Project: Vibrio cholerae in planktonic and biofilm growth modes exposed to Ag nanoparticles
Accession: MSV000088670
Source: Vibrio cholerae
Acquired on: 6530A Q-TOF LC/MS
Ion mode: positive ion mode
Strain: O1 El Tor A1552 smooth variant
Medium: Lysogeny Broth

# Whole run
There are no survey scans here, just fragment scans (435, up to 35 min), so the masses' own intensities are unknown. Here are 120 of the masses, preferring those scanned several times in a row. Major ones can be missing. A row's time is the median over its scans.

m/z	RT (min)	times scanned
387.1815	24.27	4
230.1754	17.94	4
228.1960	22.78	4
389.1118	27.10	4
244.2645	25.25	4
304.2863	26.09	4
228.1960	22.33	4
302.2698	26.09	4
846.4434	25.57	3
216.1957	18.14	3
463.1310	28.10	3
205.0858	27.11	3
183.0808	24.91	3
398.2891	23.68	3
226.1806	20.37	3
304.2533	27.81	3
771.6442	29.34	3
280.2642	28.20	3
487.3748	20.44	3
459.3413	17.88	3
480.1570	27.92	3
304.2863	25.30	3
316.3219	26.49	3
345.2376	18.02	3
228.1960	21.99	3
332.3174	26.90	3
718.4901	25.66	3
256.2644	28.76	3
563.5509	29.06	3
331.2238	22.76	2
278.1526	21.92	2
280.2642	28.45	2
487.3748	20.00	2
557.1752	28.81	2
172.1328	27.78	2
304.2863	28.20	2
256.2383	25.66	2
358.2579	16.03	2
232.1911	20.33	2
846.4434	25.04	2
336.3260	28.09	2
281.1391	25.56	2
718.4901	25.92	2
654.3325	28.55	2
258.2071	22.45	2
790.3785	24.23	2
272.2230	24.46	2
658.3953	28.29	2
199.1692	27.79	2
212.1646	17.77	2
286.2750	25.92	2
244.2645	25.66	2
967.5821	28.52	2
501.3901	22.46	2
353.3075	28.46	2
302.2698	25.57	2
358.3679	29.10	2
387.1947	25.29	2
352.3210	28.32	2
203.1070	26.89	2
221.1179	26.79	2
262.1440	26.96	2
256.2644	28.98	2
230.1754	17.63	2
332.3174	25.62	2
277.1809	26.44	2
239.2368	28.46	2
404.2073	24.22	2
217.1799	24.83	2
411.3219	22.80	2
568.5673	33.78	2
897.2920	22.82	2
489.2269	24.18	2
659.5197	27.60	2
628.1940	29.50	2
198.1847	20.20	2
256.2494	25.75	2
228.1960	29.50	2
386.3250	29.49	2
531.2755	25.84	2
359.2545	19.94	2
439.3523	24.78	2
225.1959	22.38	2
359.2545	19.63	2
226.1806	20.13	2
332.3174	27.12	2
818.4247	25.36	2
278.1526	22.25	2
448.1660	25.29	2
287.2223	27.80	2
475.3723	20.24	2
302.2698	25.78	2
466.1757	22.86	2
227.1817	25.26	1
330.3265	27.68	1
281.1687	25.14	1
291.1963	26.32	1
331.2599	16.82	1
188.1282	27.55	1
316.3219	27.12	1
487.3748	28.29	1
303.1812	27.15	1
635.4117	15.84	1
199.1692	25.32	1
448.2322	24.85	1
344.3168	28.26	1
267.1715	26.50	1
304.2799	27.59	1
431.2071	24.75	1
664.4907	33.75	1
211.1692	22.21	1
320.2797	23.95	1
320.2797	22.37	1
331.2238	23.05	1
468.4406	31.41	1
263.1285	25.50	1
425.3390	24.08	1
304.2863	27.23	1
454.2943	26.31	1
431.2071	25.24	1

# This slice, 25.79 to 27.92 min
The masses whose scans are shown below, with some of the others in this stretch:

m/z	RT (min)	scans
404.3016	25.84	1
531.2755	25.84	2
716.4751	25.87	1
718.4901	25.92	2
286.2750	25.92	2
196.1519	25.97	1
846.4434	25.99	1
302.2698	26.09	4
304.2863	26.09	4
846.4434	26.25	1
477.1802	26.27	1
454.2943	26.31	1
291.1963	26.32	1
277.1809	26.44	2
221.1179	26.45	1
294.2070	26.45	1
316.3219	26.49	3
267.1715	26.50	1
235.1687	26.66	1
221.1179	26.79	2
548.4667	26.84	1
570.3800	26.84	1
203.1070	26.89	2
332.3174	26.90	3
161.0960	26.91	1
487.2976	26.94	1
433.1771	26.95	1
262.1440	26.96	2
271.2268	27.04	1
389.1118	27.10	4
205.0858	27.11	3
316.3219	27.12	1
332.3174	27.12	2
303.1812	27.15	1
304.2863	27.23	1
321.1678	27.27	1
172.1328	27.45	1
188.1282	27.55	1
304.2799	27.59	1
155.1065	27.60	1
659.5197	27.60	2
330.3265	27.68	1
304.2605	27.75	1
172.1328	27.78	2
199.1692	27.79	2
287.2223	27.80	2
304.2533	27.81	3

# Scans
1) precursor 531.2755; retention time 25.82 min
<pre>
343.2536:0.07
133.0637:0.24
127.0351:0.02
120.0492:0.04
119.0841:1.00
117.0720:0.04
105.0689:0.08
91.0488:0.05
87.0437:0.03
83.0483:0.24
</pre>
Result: Tentative formulas, best first: C25H43N2O8S+ 0.08.

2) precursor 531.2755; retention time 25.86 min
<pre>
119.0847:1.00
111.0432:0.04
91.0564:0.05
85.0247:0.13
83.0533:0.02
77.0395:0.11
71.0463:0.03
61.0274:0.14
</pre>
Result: Fragments with one fitting formula: 119.0847 C9H11+, 77.0395 C6H5+, 61.0274 C2H5O2+.

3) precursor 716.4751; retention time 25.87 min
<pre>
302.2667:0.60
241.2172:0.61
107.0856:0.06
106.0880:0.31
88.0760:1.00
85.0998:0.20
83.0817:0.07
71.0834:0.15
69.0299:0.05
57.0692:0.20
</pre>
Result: Fragments with one fitting formula: 107.0856 C8H11+, 88.0760 C4H10NO+, 85.0998 C6H13+, 57.0692 C4H9+.

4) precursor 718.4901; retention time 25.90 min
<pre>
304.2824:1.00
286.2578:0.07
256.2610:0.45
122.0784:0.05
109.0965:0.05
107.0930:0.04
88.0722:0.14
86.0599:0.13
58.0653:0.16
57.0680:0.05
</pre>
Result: Fragments with one fitting formula: 86.0599 C4H8NO+, 58.0653 C3H8N+.

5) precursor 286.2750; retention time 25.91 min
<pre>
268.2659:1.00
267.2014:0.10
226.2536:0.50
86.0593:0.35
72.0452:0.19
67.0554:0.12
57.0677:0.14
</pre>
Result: Losses from the precursor: C2H4O2 to 226.2536. Fragments with one fitting formula: 86.0593 C4H8NO+, 72.0452 C3H6NO+.

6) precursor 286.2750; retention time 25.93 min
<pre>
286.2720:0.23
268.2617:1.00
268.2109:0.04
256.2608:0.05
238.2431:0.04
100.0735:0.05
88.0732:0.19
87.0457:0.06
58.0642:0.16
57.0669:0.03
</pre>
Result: Likely formula C17H35NO2 ([M+H]+, ion C17H36NO2+).
Peak assignments:
- m/z 58.0642 C3H8N+
- m/z 256.2608 C16H34NO+ (loss of CH2O)
- m/z 268.2617 C17H34NO+ (loss of H2O)
- m/z 286.2720 C17H36NO2+ (precursor)

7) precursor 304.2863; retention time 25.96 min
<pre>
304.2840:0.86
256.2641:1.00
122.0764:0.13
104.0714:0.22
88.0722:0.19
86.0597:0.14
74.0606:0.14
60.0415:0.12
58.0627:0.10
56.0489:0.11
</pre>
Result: Tentative formulas, best first: C17H38NO3+ 0.44. Fragments with one fitting formula: 104.0714 C4H10NO2+, 86.0597 C4H8NO+, 74.0606 C3H8NO+, 56.0489 C3H6N+.

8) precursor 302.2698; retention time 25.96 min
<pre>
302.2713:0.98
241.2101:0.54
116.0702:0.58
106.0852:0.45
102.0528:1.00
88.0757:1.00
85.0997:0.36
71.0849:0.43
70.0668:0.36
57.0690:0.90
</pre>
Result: Fragments with one fitting formula: 116.0702 C5H10NO2+, 106.0852 C4H12NO2+, 88.0757 C4H10NO+, 85.0997 C6H13+, 71.0849 C5H11+, 57.0690 C4H9+.

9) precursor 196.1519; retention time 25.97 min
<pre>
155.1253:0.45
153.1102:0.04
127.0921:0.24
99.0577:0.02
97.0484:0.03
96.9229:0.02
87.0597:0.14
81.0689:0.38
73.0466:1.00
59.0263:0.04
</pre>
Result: Reads as siloxane background ion.

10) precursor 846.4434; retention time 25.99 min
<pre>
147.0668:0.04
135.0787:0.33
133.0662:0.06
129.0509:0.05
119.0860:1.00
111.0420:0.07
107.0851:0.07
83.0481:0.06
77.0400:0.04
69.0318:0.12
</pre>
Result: Fragments with one fitting formula: 119.0860 C9H11+, 107.0851 C8H11+.

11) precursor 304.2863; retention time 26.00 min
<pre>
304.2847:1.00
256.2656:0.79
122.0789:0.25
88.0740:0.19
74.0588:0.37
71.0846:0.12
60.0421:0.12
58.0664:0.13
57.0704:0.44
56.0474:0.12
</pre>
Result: Fragments with one fitting formula: 74.0588 C3H8NO+, 71.0846 C5H11+, 57.0704 C4H9+.

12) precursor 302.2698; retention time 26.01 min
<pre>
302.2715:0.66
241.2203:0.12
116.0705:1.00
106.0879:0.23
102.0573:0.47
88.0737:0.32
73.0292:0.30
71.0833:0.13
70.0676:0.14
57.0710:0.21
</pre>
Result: Fragments with one fitting formula: 116.0705 C5H10NO2+, 73.0292 C3H5O2+.

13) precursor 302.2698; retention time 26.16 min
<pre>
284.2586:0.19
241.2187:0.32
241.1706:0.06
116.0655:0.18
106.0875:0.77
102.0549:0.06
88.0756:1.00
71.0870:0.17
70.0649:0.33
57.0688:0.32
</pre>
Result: Likely formula C17H35NO3 ([M+H]+, ion C17H36NO3+). Class: Fatty Acyls.
Ranked candidates for C17H35NO3 [M+H]+:
- N,N-bis(2-hydroxyethyl)tridecanamide, CCCCCCCCCCCCC(=O)N(CCO)CCO 0.16
- not listed 0.84
Peak assignments:
- m/z 57.0688 C4H9+
- m/z 70.0649 C4H8N+
- m/z 88.0756 C4H10NO+
- m/z 102.0549 C4H8NO2+
- m/z 284.2586 C17H34NO2+ (loss of H2O)

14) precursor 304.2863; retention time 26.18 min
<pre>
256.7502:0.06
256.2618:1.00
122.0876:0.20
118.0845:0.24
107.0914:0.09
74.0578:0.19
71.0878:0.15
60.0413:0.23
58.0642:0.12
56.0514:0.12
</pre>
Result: Tentative formulas, best first: C17H38NO3+ 0.24. Fragments with one fitting formula: 58.0642 C3H8N+.

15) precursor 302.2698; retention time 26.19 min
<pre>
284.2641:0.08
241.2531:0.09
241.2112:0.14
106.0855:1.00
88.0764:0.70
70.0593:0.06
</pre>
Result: Likely formula C17H35NO3 ([M+H]+, ion C17H36NO3+). Class: Fatty Acyls.
Ranked candidates for C17H35NO3 [M+H]+:
- N,N-bis(2-hydroxyethyl)tridecanamide, CCCCCCCCCCCCC(=O)N(CCO)CCO 0.48
- 2-(2-hydroxyethylamino)ethyl tridecanoate, CCCCCCCCCCCCC(=O)OCCNCCO 0.06
- not listed 0.46
Peak assignments:
- m/z 88.0764 C4H10NO+
- m/z 106.0855 C4H12NO2+
- m/z 241.2531 C16H33O+ (loss of CH3NO2)

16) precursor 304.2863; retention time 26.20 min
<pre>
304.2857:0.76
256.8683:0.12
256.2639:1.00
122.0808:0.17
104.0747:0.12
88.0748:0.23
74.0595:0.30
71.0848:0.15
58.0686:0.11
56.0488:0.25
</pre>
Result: The ion is C17H38NO3+. Class: Organonitrogen compounds.
Ranked candidates for C17H37NO3 [M+H]+:
- N,N-bis(2-hydroxyethyl)tridecan-1-amine oxide, CCCCCCCCCCCCC[N+]([O-])(CCO)CCO 0.52
- not listed 0.48
Peak assignments:
- m/z 56.0488 C3H6N+
- m/z 71.0848 C5H11+
- m/z 74.0595 C3H8NO+
- m/z 88.0748 C4H10NO+
- m/z 122.0808 C4H12NO3+
- m/z 256.2639 C16H34NO+ (loss of CH4O2)
- m/z 304.2857 C17H38NO3+ (precursor)

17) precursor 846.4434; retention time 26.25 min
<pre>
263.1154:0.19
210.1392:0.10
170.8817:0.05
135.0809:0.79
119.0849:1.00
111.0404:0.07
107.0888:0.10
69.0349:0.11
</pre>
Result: Fragments with one fitting formula: 135.0809 C9H11O+, 119.0849 C9H11+.

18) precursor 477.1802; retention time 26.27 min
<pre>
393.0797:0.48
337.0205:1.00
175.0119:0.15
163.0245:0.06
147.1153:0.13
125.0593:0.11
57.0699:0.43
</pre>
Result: Best ion formula, uncertain: C21H35O8P2+. A better scan would help confirm this.
Ranked candidates for C21H34O8P2 [M+H]+:
- CCOP1(=O)OCC2(CO1)COP(=O)(Oc1ccc(C(C)(C)C)cc1C(C)(C)C)OC2 (in silico) 0.07
- CCOP1(=O)OCC2(CO1)COP(=O)(Oc1c(C(C)(C)C)cccc1C(C)(C)C)OC2 (in silico) 0.03
- not listed 0.90
Peak assignments:
- m/z 57.0699 C4H9+
- m/z 125.0593 C7H9O2+
- m/z 147.1153 C11H15+
- m/z 337.0205 C11H15O8P2+

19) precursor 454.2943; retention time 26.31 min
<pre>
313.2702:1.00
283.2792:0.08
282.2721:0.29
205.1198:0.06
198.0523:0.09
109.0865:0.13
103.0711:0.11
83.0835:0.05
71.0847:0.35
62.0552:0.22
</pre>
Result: Lipid: LPE 16:0 (C21H44NO7P, [M+H]+).
Peak assignments:
- m/z 71.0847 C5H11+
- m/z 198.0523 C5H13NO5P+
- m/z 205.1198 C13H17O2+
- m/z 313.2702 C19H37O3+

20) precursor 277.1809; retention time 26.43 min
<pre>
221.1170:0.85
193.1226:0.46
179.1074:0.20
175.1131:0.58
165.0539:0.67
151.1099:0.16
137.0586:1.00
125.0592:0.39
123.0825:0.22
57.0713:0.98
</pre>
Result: The ion is C17H25O3+.
Peak assignments:
- m/z 125.0592 C7H9O2+
- m/z 137.0586 C8H9O2+
- m/z 151.1099 C10H15O+
- m/z 165.0539 C9H9O3+
- m/z 179.1074 C11H15O2+ (loss of C6H10O)
- m/z 193.1226 C12H17O2+ (loss of C5H8O)
- m/z 221.1170 C13H17O3+ (loss of C4H8)

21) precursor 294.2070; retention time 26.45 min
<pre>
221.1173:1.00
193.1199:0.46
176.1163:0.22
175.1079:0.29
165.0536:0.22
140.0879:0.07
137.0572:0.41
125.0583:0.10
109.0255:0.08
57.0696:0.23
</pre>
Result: The ion is C17H28NO3+.
Peak assignments:
- m/z 57.0696 C4H9+
- m/z 125.0583 C7H9O2+
- m/z 165.0536 C9H9O3+
- m/z 221.1173 C13H17O3+ (loss of C4H11N)

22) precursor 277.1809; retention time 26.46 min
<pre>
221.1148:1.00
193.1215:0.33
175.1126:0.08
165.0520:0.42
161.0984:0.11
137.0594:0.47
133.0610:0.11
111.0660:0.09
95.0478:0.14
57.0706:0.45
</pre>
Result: The ion is C17H25O3+.
Peak assignments:
- m/z 57.0706 C4H9+
- m/z 95.0478 C6H7O+
- m/z 137.0594 C8H9O2+
- m/z 193.1215 C12H17O2+ (loss of C5H8O)
- m/z 221.1148 C13H17O3+ (loss of C4H8)

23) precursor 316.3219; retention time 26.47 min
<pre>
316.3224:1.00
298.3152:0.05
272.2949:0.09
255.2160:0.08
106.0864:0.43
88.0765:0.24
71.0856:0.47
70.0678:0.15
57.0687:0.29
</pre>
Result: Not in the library, but it fragments like Lauryldiethanolamine (CCCCCCCCCCCCN(CCO)CCO) offset by +42.0470 = +C3H6. That gives C19H41NO2 ([M+H]+). Probably C3H6 more (longer chain); the site is not known. The formula is firmer than the structure.
Peak assignments:
- m/z 57.0687 C4H9+
- m/z 71.0856 C5H11+
- m/z 88.0765 C4H10NO+
- m/z 106.0864 C4H12NO2+
- m/z 272.2949 C17H38NO+ (loss of C2H4O)
- m/z 316.3224 C19H42NO2+ (precursor)

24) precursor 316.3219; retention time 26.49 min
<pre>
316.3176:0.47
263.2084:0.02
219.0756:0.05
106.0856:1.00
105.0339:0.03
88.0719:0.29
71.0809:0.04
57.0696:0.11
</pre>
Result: The ion is C19H42NO2+.
Peak assignments:
- m/z 57.0696 C4H9+
- m/z 316.3176 C19H42NO2+ (precursor)

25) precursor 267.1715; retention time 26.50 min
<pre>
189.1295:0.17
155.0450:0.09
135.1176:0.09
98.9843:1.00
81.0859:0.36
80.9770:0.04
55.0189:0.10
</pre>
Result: Tentatively Tributyl phosphate, CCCCOP(=O)(OCCCC)OCCCC (C12H27O4P, [M+H]+). Class: Organic phosphoric acids and derivatives.
Ranked candidates for C12H27O4P [M+H]+:
- Tributyl phosphate, CCCCOP(=O)(OCCCC)OCCCC 0.58
- Triisobutyl phosphate, CC(C)COP(=O)(OCC(C)C)OCC(C)C 0.05
- not listed 0.37
Peak assignments:
- m/z 55.0189 C3H3O+
- m/z 98.9843 H4O4P+
- m/z 135.1176 C10H15+
- m/z 155.0450 C4H12O4P+

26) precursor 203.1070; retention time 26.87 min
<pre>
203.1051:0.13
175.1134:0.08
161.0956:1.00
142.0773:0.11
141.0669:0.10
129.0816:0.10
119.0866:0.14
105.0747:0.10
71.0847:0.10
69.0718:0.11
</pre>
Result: Likely formula C13H14O2 ([M+H]+, ion C13H15O2+).
Ranked candidates for C13H14O2 [M+H]+:
- octadecanoyl-[ACP], C=C(C)C1Cc2cc(C(C)=O)ccc2O1 0.42
- 1-(3-acetyl-5-prop-1-en-2-ylphenyl)ethanone, C=C(C)c1cc(C(C)=O)cc(C(C)=O)c1 0.07
- CC1=CC2CC3C=CC(=O)C3(C)C2C1=O 0.06
- CC(=O)c1ccc2c(c1)C=CC(C)(C)O2 0.04
- not listed 0.41
Peak assignments:
- m/z 71.0847 C5H11+
- m/z 161.0956 C11H13O+ (loss of C2H2O)
- m/z 203.1051 C13H15O2+ (precursor)

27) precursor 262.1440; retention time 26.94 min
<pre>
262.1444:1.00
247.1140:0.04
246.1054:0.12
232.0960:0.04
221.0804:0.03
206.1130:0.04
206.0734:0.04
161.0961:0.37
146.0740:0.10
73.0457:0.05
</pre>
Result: Likely formula C15H19NO3 ([M+H]+, ion C15H20NO3+).
Peak assignments:
- m/z 161.0961 C11H13O+
- m/z 232.0960 C13H14NO3+ (loss of C2H6)
- m/z 262.1444 C15H20NO3+ (precursor)

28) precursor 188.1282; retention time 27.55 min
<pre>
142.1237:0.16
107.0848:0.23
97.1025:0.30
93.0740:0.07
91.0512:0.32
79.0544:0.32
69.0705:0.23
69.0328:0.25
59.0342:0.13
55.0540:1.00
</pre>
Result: The ion is C9H18NO3+. Class: Fatty Acyls.
Peak assignments:
- m/z 55.0540 C4H7+
- m/z 69.0328 C4H5O+
- m/z 69.0705 C5H9+
- m/z 79.0544 C6H7+
- m/z 107.0848 C8H11+

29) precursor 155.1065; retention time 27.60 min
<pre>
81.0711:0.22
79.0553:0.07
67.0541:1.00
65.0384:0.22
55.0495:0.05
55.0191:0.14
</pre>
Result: Likely formula C9H14O2 ([M+H]+, ion C9H15O2+).
Peak assignments:
- m/z 65.0384 C5H5+ (loss of C4H10O2)
- m/z 67.0541 C5H7+ (loss of C4H8O2)

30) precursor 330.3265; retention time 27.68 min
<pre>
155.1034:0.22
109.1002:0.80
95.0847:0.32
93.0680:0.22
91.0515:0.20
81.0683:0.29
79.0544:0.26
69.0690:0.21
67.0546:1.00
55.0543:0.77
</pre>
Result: Fragments with one fitting formula: 79.0544 C6H7+, 69.0690 C5H9+, 67.0546 C5H7+, 55.0543 C4H7+.

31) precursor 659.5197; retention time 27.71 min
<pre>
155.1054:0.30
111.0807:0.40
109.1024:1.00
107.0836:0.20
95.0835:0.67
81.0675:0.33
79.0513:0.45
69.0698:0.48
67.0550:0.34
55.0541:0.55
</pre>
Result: Fragments with one fitting formula: 111.0807 C7H11O+, 69.0698 C5H9+, 67.0550 C5H7+, 55.0541 C4H7+.

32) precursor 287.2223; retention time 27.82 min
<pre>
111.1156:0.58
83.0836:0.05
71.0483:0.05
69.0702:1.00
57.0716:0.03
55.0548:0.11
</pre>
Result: [M+H]+, C16H30O4, CC(C)C(=O)OCC(C)(C)C(OC(=O)C(C)C)C(C)C, 2,2,4-Trimethyl-1,3-pentadienol diisobutyrate [level 2]. (Organic acids and derivatives / Carboxylic acids and derivatives).
Peak assignments:
- m/z 55.0548 C4H7+
- m/z 69.0702 C5H9+
- m/z 71.0483 C4H7O+
- m/z 111.1156 C8H15+

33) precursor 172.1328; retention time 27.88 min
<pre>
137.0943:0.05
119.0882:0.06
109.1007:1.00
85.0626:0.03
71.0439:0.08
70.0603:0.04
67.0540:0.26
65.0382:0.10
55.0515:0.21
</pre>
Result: The ion is C9H18NO2+.
Peak assignments:
- m/z 65.0382 C5H5+
- m/z 67.0540 C5H7+
- m/z 109.1007 C8H13+ (loss of CH5NO2)
- m/z 137.0943 C9H13O+ (loss of H2O + NH3)

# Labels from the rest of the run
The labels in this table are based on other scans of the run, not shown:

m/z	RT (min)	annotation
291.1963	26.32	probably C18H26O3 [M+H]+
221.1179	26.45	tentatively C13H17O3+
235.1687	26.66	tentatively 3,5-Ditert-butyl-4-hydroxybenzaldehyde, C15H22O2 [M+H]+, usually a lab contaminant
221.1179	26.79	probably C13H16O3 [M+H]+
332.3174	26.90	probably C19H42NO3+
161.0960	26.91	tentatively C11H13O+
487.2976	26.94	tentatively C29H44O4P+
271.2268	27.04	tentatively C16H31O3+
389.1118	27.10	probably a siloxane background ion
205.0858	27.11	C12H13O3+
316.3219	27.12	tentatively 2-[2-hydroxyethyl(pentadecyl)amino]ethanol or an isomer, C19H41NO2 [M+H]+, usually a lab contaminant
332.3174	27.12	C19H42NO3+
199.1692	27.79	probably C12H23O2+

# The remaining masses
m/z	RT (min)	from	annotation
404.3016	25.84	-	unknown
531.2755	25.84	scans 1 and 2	unknown
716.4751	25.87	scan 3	unknown
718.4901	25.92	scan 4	unknown
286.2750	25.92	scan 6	probably C17H35NO2 [M+H]+
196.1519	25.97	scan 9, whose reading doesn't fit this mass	unknown
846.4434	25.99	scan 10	unknown
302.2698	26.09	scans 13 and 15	probably C17H35NO3 [M+H]+
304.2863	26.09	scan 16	C17H38NO3+
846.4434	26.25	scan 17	unknown
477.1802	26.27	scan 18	tentatively C21H35O8P2+
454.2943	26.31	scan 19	LPE 16:0, C21H44NO7P [M+H]+
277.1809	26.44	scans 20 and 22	C17H25O3+
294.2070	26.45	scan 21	C17H28NO3+
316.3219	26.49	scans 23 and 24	probably C19H41NO2 [M+H]+
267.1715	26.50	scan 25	tentatively Tributyl phosphate, C12H27O4P [M+H]+, usually a lab contaminant
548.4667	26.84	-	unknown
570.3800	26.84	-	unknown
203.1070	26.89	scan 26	probably C13H14O2 [M+H]+
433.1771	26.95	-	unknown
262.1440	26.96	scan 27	probably C15H19NO3 [M+H]+
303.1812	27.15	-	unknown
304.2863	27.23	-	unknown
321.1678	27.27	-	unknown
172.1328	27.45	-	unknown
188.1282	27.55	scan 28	C9H18NO3+
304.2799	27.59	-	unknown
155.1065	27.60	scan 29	probably C9H14O2 [M+H]+
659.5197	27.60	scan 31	unknown
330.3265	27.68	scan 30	unknown
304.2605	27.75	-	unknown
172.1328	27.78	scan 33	C9H18NO2+
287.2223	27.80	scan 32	putatively 2,2,4-Trimethyl-1,3-pentadienol diisobutyrate, C16H30O4 [M+H]+, usually a lab contaminant
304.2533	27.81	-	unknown